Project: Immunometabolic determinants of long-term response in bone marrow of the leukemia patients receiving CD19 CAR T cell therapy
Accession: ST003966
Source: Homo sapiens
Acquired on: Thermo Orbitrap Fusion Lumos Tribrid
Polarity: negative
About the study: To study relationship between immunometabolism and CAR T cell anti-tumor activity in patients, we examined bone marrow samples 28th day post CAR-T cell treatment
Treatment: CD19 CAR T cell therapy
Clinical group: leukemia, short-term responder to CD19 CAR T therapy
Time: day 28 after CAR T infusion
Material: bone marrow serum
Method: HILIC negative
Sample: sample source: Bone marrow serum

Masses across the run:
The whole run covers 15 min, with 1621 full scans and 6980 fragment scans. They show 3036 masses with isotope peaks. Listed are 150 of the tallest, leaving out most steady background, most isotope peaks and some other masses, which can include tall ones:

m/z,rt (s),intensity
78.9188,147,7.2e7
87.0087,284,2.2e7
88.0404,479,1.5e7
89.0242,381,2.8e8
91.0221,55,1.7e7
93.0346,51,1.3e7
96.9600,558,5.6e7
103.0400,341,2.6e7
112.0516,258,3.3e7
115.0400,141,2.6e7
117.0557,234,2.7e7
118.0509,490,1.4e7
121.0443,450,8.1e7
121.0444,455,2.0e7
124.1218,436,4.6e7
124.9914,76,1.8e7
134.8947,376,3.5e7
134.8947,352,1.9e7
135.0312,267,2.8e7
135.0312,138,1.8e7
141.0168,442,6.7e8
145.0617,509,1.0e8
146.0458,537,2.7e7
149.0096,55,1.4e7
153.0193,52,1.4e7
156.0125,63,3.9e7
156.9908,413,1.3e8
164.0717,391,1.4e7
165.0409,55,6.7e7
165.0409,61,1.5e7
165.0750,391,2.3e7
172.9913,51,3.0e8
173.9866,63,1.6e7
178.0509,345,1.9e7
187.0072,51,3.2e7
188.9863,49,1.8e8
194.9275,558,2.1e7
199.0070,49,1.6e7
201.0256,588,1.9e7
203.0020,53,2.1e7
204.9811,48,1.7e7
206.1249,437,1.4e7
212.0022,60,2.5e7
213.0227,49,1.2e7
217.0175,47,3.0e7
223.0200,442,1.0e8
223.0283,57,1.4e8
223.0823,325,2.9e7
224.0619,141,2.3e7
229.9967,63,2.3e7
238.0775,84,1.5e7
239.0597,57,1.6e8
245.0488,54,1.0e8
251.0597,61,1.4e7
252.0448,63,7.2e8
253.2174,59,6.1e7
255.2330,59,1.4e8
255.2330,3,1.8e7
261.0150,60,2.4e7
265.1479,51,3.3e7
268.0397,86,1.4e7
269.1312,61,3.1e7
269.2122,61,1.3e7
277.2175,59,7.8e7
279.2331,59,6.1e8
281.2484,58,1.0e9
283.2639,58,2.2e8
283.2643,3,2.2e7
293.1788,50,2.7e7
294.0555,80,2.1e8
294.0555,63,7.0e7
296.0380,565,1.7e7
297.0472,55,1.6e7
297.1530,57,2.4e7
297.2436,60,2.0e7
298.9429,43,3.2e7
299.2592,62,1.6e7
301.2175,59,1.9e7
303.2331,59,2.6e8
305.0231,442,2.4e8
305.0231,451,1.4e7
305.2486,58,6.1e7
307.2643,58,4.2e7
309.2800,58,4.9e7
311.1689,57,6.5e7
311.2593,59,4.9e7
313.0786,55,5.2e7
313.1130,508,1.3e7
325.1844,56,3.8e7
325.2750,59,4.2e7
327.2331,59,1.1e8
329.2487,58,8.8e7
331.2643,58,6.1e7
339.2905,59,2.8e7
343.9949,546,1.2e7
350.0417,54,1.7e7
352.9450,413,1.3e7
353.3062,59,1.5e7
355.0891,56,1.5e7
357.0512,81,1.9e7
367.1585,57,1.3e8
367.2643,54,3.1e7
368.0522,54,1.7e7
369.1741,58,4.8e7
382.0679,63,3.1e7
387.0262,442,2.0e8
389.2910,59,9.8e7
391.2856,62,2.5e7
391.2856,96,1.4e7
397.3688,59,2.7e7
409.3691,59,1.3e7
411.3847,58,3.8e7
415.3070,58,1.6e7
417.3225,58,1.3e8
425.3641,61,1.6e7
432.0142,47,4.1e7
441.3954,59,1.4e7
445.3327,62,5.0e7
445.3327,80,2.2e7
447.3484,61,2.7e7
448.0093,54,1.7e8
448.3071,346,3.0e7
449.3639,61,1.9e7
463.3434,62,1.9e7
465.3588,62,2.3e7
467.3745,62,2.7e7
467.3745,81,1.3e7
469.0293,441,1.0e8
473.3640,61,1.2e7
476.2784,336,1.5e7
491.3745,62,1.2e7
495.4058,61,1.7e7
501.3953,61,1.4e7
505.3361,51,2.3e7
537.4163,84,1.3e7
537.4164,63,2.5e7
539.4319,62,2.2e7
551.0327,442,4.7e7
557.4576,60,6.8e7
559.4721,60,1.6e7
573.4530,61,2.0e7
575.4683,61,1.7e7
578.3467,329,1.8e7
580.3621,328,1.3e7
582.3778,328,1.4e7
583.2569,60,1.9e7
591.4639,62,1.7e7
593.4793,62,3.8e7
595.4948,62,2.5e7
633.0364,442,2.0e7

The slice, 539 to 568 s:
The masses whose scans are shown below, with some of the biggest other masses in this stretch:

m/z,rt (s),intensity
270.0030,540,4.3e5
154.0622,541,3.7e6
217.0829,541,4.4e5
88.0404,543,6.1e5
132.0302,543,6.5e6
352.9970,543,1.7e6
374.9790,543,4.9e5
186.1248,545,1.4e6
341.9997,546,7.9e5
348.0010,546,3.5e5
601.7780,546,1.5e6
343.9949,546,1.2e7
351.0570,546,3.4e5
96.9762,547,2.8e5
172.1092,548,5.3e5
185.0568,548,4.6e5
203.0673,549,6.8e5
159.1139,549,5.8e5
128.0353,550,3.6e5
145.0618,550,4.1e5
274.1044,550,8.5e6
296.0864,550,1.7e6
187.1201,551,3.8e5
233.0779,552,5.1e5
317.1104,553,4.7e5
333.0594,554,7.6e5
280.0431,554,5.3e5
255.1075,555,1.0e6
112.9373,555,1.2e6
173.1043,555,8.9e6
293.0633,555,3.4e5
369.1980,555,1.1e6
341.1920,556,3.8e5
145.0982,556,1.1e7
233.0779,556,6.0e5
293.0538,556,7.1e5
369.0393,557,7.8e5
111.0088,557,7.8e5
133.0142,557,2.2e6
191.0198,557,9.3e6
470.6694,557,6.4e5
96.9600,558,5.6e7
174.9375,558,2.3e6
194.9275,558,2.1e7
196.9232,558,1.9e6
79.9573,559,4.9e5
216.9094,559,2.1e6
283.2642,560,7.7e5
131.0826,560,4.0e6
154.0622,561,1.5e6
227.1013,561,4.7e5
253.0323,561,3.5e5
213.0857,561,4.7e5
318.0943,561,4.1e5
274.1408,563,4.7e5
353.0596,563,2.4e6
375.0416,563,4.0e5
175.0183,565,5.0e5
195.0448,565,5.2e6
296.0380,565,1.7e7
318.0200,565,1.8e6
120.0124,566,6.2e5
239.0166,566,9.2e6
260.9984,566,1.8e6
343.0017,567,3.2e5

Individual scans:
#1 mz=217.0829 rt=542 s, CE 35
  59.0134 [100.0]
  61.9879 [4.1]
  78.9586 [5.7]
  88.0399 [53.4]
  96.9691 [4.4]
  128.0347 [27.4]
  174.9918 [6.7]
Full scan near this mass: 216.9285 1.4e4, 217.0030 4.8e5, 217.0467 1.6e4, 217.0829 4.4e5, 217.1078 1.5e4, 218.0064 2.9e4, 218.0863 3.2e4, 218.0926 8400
The ion is C8H13N2O5-.
Peaks:
- 59.0134 C2H3O2-
- 88.0399 C3H6NO2-
- 128.0347 C5H6NO3- (C3H7NO2 lost)

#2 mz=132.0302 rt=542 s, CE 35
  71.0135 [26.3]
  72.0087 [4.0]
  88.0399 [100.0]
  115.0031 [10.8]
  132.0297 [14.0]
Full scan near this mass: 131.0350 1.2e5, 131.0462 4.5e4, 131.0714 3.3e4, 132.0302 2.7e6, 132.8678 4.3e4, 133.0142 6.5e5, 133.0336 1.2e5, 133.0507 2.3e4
Best structure, with high confidence: Aspartic acid, NC(CC(=O)O)C(=O)O (C4H7NO4, [M-H]-).
Possible structures for C4H7NO4 [M-H]- (probability):
- Aspartic acid, NC(CC(=O)O)C(=O)O 0.97
- other 0.03
Peaks:
- 71.0135 C3H3O2- (CH3NO2 lost)
- 72.0087 C2H2NO2- (C2H4O2 lost)
- 88.0399 C3H6NO2- (CO2 lost)
- 115.0031 C4H3O4- (NH3 lost)
- 132.0297 C4H6NO4- precursor

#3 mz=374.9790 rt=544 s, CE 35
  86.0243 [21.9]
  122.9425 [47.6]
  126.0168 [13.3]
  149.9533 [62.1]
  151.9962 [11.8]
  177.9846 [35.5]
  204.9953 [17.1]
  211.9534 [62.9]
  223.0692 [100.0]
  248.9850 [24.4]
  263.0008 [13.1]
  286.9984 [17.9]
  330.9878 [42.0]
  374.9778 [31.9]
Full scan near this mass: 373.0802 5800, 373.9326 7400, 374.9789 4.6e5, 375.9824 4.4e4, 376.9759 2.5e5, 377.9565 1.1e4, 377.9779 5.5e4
Mass differences fit CO2 to 330.9878. Small ions: 86.0243 C3H4NO2-. No formula scored well. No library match.

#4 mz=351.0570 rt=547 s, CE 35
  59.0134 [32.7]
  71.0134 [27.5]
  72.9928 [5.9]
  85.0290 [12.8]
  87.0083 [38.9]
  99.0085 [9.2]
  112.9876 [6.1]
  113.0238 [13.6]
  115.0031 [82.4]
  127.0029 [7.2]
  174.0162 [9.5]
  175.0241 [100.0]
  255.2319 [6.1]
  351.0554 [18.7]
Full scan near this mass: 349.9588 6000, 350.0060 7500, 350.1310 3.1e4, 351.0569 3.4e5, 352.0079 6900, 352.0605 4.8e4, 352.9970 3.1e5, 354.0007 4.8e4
The ion is C12H15O12-.
Peaks:
- 59.0134 C2H3O2-
- 71.0134 C3H3O2-
- 72.9928 C2HO3-
- 85.0290 C4H5O2-
- 87.0083 C3H3O3-
- 99.0085 C4H3O3-
- 112.9876 C4HO4-
- 113.0238 C5H5O3-
- 115.0031 C4H3O4-
- 127.0029 C5H3O4-
- 175.0241 C6H7O6-
- 351.0554 C12H15O12- precursor

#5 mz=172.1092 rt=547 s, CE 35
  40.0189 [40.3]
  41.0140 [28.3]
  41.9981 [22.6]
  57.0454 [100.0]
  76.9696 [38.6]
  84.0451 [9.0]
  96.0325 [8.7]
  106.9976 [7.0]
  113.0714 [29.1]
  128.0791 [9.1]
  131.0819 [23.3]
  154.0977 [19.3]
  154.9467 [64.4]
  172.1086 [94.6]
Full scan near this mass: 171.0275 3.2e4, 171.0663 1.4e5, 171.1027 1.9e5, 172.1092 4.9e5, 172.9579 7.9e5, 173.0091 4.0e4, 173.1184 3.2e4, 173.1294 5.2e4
Likely NIO, CC(=N)NCCCC(N)C(=O)O (C7H15N3O2, [M-H]-). Class: Carboxylic acids and derivatives.
Possible structures for C7H15N3O2 [M-H]- (probability):
- NIO, CC(=N)NCCCC(N)C(=O)O 0.78
- other 0.22
Peaks:
- 40.0189 C2H2N-
- 41.9981 CNO-
- 57.0454 C2H5N2-
- 84.0451 C4H6NO- (C3H8N2O lost)
- 113.0714 C5H9N2O- (C2H5NO lost)
- 131.0819 C5H11N2O2- (C2H3N lost)
- 154.0977 C7H12N3O- (H2O lost)
- 172.1086 C7H14N3O2- precursor

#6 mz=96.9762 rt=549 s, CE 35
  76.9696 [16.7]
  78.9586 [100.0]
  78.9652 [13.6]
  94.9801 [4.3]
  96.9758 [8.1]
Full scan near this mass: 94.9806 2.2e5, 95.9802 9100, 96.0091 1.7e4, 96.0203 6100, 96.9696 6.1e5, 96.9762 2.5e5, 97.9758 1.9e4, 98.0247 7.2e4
Likely inorganic or metal-containing ion. The spectrum may be mixed.

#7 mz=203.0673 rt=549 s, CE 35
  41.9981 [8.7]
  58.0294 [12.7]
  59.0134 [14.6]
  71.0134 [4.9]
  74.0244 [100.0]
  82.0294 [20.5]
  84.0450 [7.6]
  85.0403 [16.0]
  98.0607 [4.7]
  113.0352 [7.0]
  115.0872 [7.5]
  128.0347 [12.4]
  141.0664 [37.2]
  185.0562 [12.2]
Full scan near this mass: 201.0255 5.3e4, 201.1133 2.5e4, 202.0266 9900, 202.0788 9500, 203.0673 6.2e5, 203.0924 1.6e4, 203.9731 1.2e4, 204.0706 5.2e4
Tentatively NC(CCC(=O)O)C(=O)NCC(=O)O or a related isomer (C7H12N2O5, [M-H]-). Class: Carboxylic acids and derivatives.
Peaks:
- 41.9981 CNO-
- 58.0294 C2H4NO-
- 59.0134 C2H3O2-
- 71.0134 C3H3O2-
- 74.0244 C2H4NO2-
- 82.0294 C4H4NO-
- 84.0450 C4H6NO-
- 85.0403 C3H5N2O-
- 98.0607 C5H8NO-
- 113.0352 C4H5N2O2- (C3H6O3 lost)
- 115.0872 C5H11N2O- (C2O4 lost)
- 128.0347 C5H6NO3- (C2H5NO2 lost)
- 141.0664 C6H9N2O2- (CH2O3 lost)
- 185.0562 C7H9N2O4- (H2O lost)

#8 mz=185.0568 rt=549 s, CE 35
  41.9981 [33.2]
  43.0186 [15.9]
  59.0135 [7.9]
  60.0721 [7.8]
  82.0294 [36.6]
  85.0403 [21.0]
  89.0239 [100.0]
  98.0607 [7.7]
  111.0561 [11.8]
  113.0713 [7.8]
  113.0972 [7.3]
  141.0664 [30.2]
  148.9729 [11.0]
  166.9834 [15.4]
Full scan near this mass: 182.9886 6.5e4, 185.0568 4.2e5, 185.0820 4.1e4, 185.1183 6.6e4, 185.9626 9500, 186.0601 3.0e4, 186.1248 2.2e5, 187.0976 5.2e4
Appears at about the same time as scan 7, and together they fit one molecule, C7H12N2O5, as [M-H]- there and [M-H-H2O]- here. That would make the ion C7H9N2O4-.
Peaks:
- 41.9981 CNO-
- 43.0186 C2H3O-
- 59.0135 C2H3O2-
- 82.0294 C4H4NO-
- 85.0403 C3H5N2O-
- 89.0239 C3H5O3- (C4H4N2O lost)
- 98.0607 C5H8NO- (C2HNO3 lost)
- 111.0561 C5H7N2O- (C2H2O3 lost)
- 113.0713 C5H9N2O- (C2O3 lost)
- 141.0664 C6H9N2O2- (CO2 lost)

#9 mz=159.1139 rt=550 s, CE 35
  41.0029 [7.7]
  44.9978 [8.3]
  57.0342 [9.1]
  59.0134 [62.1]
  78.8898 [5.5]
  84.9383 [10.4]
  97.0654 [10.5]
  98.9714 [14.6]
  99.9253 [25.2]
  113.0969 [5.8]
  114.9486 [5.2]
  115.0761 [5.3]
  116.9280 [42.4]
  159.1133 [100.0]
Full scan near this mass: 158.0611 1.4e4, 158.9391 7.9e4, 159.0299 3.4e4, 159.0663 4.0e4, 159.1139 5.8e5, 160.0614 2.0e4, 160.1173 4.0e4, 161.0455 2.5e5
Ion C7H15N2O2-, likely [M-H]- of C7H16N2O2; structure open.
Peaks:
- 41.0029 C2HO-
- 44.9978 CHO2-
- 57.0342 C3H5O-
- 59.0134 C2H3O2-
- 97.0654 C6H9O- (CH6N2O lost)
- 115.0761 C6H11O2- (CH4N2 lost)
- 159.1133 C7H15N2O2- precursor

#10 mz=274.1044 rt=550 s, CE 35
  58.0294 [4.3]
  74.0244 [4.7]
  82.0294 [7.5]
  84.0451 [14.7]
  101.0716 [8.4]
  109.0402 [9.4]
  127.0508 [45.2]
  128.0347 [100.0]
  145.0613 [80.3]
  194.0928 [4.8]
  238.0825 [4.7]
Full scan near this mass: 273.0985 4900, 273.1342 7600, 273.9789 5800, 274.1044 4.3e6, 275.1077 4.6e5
The ion is C10H16N3O6-.
Peaks:
- 58.0294 C2H4NO-
- 74.0244 C2H4NO2-
- 82.0294 C4H4NO-
- 84.0451 C4H6NO-
- 101.0716 C4H9N2O-
- 109.0402 C5H5N2O-
- 127.0508 C5H7N2O2-
- 128.0347 C5H6NO3-
- 145.0613 C5H9N2O3-
- 194.0928 C9H12N3O2- (CH4O4 lost)
- 238.0825 C10H12N3O4- (2 H2O lost)

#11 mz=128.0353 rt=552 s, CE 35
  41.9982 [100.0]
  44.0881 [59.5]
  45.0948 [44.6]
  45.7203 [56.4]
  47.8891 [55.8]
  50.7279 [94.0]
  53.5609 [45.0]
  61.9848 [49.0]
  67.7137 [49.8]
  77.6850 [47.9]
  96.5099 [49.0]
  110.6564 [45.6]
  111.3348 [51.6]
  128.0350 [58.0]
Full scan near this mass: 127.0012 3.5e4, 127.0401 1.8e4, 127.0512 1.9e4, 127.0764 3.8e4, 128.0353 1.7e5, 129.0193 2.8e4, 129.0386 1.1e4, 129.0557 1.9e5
The ion is C5H6NO3-. A better scan would help confirm this. Some main peaks are unassigned, so the spectrum may be mixed.

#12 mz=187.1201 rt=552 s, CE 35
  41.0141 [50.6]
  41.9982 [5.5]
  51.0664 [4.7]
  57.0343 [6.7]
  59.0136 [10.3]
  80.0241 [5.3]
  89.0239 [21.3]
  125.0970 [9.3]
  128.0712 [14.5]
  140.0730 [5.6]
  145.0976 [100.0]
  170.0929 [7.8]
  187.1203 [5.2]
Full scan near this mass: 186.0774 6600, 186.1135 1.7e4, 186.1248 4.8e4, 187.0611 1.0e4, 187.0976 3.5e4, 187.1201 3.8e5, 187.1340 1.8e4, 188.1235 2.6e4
The ion is C7H15N4O2-. Class: Carboxylic acids and derivatives.
Peaks:
- 41.9982 CNO-
- 57.0343 C3H5O-
- 59.0136 C2H3O2-
- 80.0241 C3H2N3-
- 128.0712 C6H10NO2- (CH5N3 lost)
- 145.0976 C6H13N2O2- (CH2N2 lost)
- 170.0929 C7H12N3O2- (NH3 lost)
- 187.1203 C7H15N4O2- precursor

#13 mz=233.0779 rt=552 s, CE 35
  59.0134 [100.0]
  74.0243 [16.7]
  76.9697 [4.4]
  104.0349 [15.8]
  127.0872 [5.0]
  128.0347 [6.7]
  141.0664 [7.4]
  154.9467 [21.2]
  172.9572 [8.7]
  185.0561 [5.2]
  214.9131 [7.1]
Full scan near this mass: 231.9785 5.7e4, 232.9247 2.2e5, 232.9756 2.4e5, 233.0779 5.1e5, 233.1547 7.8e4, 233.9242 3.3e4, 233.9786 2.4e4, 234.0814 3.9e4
Ion C8H13N2O6-, likely [M-H]- of C8H14N2O6; structure open. Class: Carboxylic acids and derivatives. The spectrum may be mixed.
Peaks:
- 59.0134 C2H3O2-
- 74.0243 C2H4NO2-
- 104.0349 C3H6NO3-
- 127.0872 C6H11N2O-
- 128.0347 C5H6NO3-
- 141.0664 C6H9N2O2- (C2H4O4 lost)
- 185.0561 C7H9N2O4- (CH4O2 lost)

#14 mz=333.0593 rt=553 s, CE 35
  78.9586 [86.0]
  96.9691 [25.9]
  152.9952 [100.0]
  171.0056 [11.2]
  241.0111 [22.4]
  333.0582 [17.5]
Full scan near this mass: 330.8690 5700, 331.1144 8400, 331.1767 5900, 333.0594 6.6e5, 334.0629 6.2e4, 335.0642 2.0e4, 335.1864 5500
Ion C9H18O11P-, likely [M-H]- of C9H19O11P; structure open.
Possible structures for C9H19O11P [M-H]- (probability):
- Glycerylphosphoinositol, O=P(O)(OCC(O)CO)OC1C(O)C(O)C(O)C(O)C1O 0.38
- O=P(O)(OCC(O)CO)OC1OC(CO)C(O)C(O)C1O 0.05
- O=P(O)(OC(CO)CO)OC1C(O)C(O)C(O)C(O)C1O (in silico) 0.03
- other 0.54
Peaks:
- 78.9586 O3P-
- 96.9691 H2O4P-
- 152.9952 C3H6O5P-
- 171.0056 C3H8O6P-
- 241.0111 C6H10O8P- (C3H8O3 lost)
- 333.0582 C9H18O11P- precursor

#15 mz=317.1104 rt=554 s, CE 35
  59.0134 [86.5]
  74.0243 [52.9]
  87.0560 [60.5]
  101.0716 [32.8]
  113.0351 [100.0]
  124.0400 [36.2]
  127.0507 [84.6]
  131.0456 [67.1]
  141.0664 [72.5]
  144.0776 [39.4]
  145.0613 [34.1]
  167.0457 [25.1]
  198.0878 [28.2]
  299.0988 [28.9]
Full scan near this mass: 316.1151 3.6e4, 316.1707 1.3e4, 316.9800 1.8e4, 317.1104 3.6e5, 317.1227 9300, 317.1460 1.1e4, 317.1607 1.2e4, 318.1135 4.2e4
Ion C11H17N4O7-, likely [M-H]- of C11H18N4O7; structure open.
Possible structures for C11H18N4O7 [M-H]- (probability):
- NC(CCC(=O)O)C(=O)NCC(=O)NCC(=O)NCC(=O)O (in silico) 0.15
- other 0.85
Peaks:
- 59.0134 C2H3O2-
- 74.0243 C2H4NO2-
- 87.0560 C3H7N2O-
- 101.0716 C4H9N2O-
- 113.0351 C4H5N2O2-
- 124.0400 C6H6NO2-
- 127.0507 C5H7N2O2-
- 131.0456 C4H7N2O3-
- 141.0664 C6H9N2O2-
- 144.0776 C5H10N3O2-
- 145.0613 C5H9N2O3-
- 167.0457 C7H7N2O3-
- 198.0878 C8H12N3O3-
- 299.0988 C11H15N4O6- (H2O lost)

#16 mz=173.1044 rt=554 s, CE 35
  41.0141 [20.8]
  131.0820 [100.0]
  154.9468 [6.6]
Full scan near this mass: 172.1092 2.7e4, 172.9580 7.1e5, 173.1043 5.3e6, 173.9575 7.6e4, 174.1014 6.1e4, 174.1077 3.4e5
The ion is C6H13N4O2-.
Peaks:
- 131.0820 C5H11N2O2- (CH2N2 lost)

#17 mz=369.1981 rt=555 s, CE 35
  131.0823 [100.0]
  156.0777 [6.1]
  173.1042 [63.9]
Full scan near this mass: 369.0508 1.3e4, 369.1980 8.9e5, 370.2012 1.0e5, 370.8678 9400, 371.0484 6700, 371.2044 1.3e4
Comes out with scan 16, and the two masses fit one molecule, C6H14N4O2, as [M-H]- there and [2M+Na-2H]- here. The ion is then C12H26N8NaO4-.
Peaks:
- 131.0823 C5H11N2O2-
- 156.0777 C6H10N3O2-

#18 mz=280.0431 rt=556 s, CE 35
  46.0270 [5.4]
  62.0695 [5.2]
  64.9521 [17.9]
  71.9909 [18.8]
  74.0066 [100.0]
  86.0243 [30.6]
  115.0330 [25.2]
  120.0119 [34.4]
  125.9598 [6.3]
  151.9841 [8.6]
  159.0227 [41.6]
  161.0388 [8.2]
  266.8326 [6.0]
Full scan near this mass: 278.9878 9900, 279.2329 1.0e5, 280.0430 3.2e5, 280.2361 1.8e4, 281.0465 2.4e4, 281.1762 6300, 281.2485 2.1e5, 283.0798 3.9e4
The ion is C8H14N3O4S2-.
Peaks:
- 64.9521 HS2-
- 71.9909 C2H2NS-
- 74.0066 C2H4NS-
- 86.0243 C3H4NO2-
- 115.0330 C4H7N2S-
- 120.0119 C3H6NO2S-
- 151.9841 C3H6NO2S2-
- 159.0227 C5H7N2O2S-
- 161.0388 C5H9N2O2S-

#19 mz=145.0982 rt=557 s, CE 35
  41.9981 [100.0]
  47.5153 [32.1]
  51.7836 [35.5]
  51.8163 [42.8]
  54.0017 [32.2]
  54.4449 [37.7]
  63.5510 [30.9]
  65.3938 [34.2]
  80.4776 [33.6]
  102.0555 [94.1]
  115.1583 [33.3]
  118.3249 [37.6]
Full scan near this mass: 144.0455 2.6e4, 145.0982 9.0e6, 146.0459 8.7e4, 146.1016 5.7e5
The ion is C6H13N2O2-. Some main peaks are unassigned, so the spectrum may be mixed.

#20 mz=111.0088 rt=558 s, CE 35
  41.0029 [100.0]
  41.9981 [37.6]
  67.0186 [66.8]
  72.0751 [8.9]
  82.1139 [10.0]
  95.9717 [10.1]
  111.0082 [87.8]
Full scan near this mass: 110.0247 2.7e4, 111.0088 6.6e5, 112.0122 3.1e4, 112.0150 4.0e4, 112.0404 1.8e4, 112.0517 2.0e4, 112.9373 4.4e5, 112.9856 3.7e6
The ion is C5H3O3-. May be an in-source fragment.
Peaks:
- 41.0029 C2HO- (C3H2O2 lost)
- 67.0186 C4H3O- (CO2 lost)
- 111.0082 C5H3O3- precursor

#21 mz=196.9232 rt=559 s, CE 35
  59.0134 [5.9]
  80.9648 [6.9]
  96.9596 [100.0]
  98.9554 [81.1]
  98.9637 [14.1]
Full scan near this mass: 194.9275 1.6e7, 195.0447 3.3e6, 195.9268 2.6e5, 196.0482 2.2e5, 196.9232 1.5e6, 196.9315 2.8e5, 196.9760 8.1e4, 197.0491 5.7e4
Likely inorganic or metal-containing ion.

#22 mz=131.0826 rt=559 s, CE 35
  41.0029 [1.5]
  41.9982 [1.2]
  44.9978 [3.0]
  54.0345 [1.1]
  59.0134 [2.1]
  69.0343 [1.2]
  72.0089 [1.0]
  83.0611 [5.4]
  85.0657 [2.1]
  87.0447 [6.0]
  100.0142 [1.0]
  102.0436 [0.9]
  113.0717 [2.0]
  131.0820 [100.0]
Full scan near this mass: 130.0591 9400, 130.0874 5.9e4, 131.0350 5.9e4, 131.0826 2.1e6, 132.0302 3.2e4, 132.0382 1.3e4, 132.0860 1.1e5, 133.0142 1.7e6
The ion is C5H11N2O2-.
Peaks:
- 41.0029 C2HO- (C3H10N2O lost)
- 41.9982 CNO- (C4H11NO lost)
- 44.9978 CHO2- (C4H10N2 lost)
- 54.0345 C3H4N- (C2H7NO2 lost)
- 59.0134 C2H3O2- (C3H8N2 lost)
- 69.0343 C4H5O- (CH6N2O lost)
- 72.0089 C2H2NO2- (C3H9N lost)
- 83.0611 C4H7N2- (CH4O2 lost)
- 87.0447 C4H7O2- (CH4N2 lost)
- 113.0717 C5H9N2O- (H2O lost)
- 131.0820 C5H11N2O2- precursor

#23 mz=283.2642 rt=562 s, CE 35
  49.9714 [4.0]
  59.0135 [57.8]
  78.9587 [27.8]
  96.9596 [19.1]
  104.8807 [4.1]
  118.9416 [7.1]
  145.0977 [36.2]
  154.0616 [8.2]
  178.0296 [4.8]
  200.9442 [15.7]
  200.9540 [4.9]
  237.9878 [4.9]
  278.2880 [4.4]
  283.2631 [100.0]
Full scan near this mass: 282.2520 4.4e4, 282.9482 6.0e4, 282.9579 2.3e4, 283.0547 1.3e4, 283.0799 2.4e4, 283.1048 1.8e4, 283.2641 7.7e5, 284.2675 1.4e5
Ion C18H35O2-, likely [M-H]- of C18H36O2; structure open.

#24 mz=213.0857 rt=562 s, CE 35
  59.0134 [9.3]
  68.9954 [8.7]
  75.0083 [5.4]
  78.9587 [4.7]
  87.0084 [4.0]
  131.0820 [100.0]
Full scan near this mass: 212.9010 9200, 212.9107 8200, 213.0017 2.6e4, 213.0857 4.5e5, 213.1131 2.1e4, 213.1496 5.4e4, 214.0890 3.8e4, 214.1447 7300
Ion C7H14N2NaO4-, likely [M-H+HCOONa]- of C6H14N2O2; structure open. Another ion of the same compound would help confirm this.
Peaks:
- 59.0134 C2H3O2-
- 68.9954 CH2NaO2-
- 75.0083 C2H3O3-
- 87.0084 C3H3O3-
- 131.0820 C5H11N2O2- (C2H3NaO2 lost)

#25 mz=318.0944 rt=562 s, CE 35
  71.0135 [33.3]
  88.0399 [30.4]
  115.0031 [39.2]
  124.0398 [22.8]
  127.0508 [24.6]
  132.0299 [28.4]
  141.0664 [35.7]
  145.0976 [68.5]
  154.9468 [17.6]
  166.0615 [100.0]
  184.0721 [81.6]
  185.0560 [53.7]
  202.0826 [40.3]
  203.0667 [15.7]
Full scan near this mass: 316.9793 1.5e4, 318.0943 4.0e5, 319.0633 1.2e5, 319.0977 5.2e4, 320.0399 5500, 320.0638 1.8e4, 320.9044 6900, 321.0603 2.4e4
Ion C11H16N3O8-, likely [M-H]- of C11H17N3O8; structure open.
Possible structures for C11H17N3O8 [M-H]- (probability):
- Glu-Gly-Asp, NC(CCC(=O)O)C(=O)NCC(=O)NC(CC(=O)O)C(=O)O 0.50
- other 0.50
Peaks:
- 71.0135 C3H3O2-
- 88.0399 C3H6NO2-
- 115.0031 C4H3O4-
- 124.0398 C6H6NO2-
- 127.0508 C5H7N2O2-
- 132.0299 C4H6NO4-
- 141.0664 C6H9N2O2-
- 145.0976 C6H13N2O2-
- 166.0615 C7H8N3O2-
- 184.0721 C7H10N3O3-
- 185.0560 C7H9N2O4-
- 202.0826 C7H12N3O4-
- 203.0667 C7H11N2O5-

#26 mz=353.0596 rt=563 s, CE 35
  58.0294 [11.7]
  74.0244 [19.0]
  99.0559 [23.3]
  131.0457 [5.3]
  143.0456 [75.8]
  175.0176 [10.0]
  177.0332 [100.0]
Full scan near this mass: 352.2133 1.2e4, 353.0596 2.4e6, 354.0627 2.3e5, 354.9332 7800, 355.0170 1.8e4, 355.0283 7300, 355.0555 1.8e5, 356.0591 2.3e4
Tentatively Cys-Gly disulfide, NC(CSSCC(N)C(=O)NCC(=O)O)C(=O)NCC(=O)O or a related isomer (C10H18N4O6S2, [M-H]-).
Peaks:
- 58.0294 C2H4NO-
- 74.0244 C2H4NO2-
- 99.0559 C4H7N2O-
- 131.0457 C4H7N2O3-
- 143.0456 C5H7N2O3-
- 175.0176 C5H7N2O3S-
- 177.0332 C5H9N2O3S-

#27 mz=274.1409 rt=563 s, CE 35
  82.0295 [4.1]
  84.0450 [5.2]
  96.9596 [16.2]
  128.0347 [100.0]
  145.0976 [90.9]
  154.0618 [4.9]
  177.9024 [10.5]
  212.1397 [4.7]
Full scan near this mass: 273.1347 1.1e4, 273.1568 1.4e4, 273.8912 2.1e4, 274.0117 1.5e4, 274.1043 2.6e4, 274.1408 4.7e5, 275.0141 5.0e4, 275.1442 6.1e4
The ion is C11H20N3O5-.
Peaks:
- 82.0295 C4H4NO-
- 84.0450 C4H6NO-
- 128.0347 C5H6NO3-
- 145.0976 C6H13N2O2-
- 154.0618 C6H8N3O2-
- 212.1397 C10H18N3O2- (CH2O3 lost)

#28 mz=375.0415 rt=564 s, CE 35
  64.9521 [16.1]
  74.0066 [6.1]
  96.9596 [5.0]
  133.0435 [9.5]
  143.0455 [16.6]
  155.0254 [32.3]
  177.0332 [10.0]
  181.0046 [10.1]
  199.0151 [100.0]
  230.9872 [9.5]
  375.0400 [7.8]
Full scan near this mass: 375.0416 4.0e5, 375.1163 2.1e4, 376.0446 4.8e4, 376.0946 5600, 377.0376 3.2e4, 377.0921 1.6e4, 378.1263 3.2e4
Comes out with scan 26, and the two masses fit one molecule, C10H18N4O6S2, as [M-H]- there and [M+Na-2H]- here. Tentatively Cys-Gly disulfide, NC(CSSCC(N)C(=O)NCC(=O)O)C(=O)NCC(=O)O or a related isomer (C10H18N4O6S2, [M+Na-2H]-). Another ion of the same compound would help confirm this.
Peaks:
- 64.9521 HS2-
- 74.0066 C2H4NS-
- 96.9596 HO4S-
- 133.0435 C4H9N2OS-
- 143.0455 C5H7N2O3-
- 155.0254 C4H8N2NaOS-
- 177.0332 C5H9N2O3S-
- 181.0046 C5H6N2NaO2S-
- 199.0151 C5H8N2NaO3S-
- 230.9872 C5H8N2NaO3S2-
- 375.0400 C10H16N4NaO6S2- precursor

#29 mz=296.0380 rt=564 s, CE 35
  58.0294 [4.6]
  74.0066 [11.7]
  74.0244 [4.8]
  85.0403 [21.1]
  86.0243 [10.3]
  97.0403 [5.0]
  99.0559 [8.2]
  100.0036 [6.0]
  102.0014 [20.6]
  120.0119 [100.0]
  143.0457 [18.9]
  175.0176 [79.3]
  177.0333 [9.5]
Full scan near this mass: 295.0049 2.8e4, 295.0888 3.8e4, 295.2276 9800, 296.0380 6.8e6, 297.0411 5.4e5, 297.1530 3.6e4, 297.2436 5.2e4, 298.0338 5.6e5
Tentative: Cystinylglycine (C8H15N3O5S2, [M-H]-), NC(CSSCC(N)C(=O)NCC(=O)O)C(=O)O, or a close isomer.
Peaks:
- 74.0066 C2H4NS-
- 85.0403 C3H5N2O-
- 86.0243 C3H4NO2-
- 97.0403 C4H5N2O-
- 100.0036 C3H2NO3-
- 102.0014 C3H4NOS-
- 120.0119 C3H6NO2S-
- 143.0457 C5H7N2O3-
- 175.0176 C5H7N2O3S-
- 177.0333 C5H9N2O3S-

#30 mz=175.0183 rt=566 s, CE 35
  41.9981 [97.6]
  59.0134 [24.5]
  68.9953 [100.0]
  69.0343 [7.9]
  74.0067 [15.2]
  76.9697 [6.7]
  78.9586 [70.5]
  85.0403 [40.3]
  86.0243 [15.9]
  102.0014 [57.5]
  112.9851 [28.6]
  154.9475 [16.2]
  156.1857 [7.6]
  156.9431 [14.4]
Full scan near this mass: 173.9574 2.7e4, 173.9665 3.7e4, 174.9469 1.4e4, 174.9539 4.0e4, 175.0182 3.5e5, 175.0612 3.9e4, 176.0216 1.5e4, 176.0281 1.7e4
Comes out with scan 29, whose fragments include this mass, so it may be a piece formed before the scan. Going by this scan only: Ion C5H7N2O3S-, likely [M-H]- of C5H8N2O3S; structure open.
Peaks:
- 41.9981 CNO-
- 59.0134 C2H3O2-
- 69.0343 C4H5O-
- 74.0067 C2H4NS-
- 76.9697 CHO2S- (C4H6N2O lost)
- 85.0403 C3H5N2O- (C2H2O2S lost)
- 86.0243 C3H4NO2- (C2H3NOS lost)
- 102.0014 C3H4NOS- (C2H3NO2 lost)

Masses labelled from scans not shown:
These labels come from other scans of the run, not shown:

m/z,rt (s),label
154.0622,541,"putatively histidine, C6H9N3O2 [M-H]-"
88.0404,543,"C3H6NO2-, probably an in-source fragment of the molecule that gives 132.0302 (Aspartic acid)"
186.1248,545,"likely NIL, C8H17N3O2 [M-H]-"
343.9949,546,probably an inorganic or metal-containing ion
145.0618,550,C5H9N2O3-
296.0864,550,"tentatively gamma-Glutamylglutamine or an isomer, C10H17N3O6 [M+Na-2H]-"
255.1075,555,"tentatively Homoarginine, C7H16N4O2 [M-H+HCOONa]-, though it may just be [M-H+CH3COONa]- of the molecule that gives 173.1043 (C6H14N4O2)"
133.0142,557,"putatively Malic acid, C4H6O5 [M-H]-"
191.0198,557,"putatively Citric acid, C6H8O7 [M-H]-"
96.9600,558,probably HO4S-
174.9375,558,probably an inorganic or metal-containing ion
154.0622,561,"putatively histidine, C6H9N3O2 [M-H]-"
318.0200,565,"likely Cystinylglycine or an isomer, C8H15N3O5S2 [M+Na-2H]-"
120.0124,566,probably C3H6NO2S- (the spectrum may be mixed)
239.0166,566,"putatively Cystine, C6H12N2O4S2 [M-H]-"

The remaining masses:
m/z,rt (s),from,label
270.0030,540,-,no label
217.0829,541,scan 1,C8H13N2O5-
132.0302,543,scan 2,"Aspartic acid, C4H7NO4 [M-H]-"
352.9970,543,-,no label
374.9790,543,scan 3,no label
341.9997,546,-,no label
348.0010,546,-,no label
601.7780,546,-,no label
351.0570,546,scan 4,C12H15O12-
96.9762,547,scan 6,probably an inorganic or metal-containing ion
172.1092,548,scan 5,"likely NIO, C7H15N3O2 [M-H]-"
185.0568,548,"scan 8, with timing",probably [M-H-H2O]- of the molecule that gives 203.0673 (tentatively NC(CCC(=O)O)C(=O)NCC(=O)O or an isomer)
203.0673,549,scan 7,"tentatively NC(CCC(=O)O)C(=O)NCC(=O)O or an isomer, C7H12N2O5 [M-H]-"
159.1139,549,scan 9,probably C7H16N2O2 [M-H]-
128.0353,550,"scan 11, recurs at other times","probably C5H6NO3- (the spectrum may be mixed) (perhaps background, or a peak's tail)"
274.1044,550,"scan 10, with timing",probably [M-H]- of the molecule that gives 296.0864 (tentatively gamma-Glutamylglutamine or an isomer)
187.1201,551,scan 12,C7H15N4O2-
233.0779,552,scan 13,probably C8H14N2O6 [M-H]- (the spectrum may be mixed)
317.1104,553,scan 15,probably C11H18N4O7 [M-H]-
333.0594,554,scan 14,probably C9H19O11P [M-H]-
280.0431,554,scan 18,C8H14N3O4S2-
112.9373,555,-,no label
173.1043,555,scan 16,"C6H13N4O2-, which with 369.1980 fits [M-H]- of C6H14N4O2"
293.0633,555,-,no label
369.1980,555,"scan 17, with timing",probably [2M+Na-2H]- of the molecule that gives 173.1043 (C6H14N4O2)
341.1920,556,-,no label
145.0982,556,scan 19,probably C6H13N2O2- (the spectrum may be mixed)
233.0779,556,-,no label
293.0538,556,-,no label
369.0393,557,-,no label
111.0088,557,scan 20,C5H3O3-
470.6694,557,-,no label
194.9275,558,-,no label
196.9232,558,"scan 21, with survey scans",probably an isotope peak of 194.9275
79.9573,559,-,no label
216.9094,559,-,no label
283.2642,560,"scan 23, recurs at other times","probably C18H36O2 [M-H]- (perhaps background, or a peak's tail)"
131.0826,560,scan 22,C5H11N2O2-
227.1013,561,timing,probably [M-H+CH3COONa]- of the molecule that gives 213.0857 (C6H14N2O2)
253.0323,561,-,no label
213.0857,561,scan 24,probably C6H14N2O2 [M-H+HCOONa]-
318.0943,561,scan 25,probably C11H17N3O8 [M-H]-
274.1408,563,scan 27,C11H20N3O5-
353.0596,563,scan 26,"tentatively Cys-Gly disulfide or an isomer, C10H18N4O6S2 [M-H]-"
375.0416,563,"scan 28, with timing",probably [M+Na-2H]- of the molecule that gives 353.0596 (tentatively Cys-Gly disulfide or an isomer)
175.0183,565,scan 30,probably C5H8N2O3S [M-H]-
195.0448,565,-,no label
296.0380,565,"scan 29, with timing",probably [M-H]- of the molecule that gives 318.0200 (likely Cystinylglycine or an isomer)
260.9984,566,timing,probably [M+Na-2H]- of the molecule that gives 239.0166 (putatively Cystine)
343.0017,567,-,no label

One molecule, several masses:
- At 543 s, 2 masses probably come from one molecule, Aspartic acid (C4H7NO4): 132.0302 [M-H]- and 88.0404 fragment.
- At 549 s, 2 masses probably come from one molecule, tentatively NC(CCC(=O)O)C(=O)NCC(=O)O or an isomer (C7H12N2O5): 203.0673 [M-H]- and 185.0568 [M-H-H2O]-.
- At 550 s, 2 masses probably come from one molecule, tentatively gamma-Glutamylglutamine or an isomer (C10H17N3O6): 296.0864 [M+Na-2H]- and 274.1044 [M-H]-.
- At 555 s, 2 masses probably come from one molecule, C6H14N4O2: 173.1043 [M-H]- and 369.1980 [2M+Na-2H]-.
- At 561 s, 2 masses probably come from one molecule, C6H14N2O2: 213.0857 [M-H+HCOONa]- and 227.1013 [M-H+CH3COONa]-.
- At 563 s, 2 masses probably come from one molecule, tentatively Cys-Gly disulfide or an isomer (C10H18N4O6S2): 353.0596 [M-H]- and 375.0416 [M+Na-2H]-.
- At 565 s, 2 masses probably come from one molecule, likely Cystinylglycine or an isomer (C8H15N3O5S2): 318.0200 [M+Na-2H]- and 296.0380 [M-H]-.
- At 566 s, 2 masses probably come from one molecule, putatively Cystine (C6H12N2O4S2): 239.0166 [M-H]- and 260.9984 [M+Na-2H]-.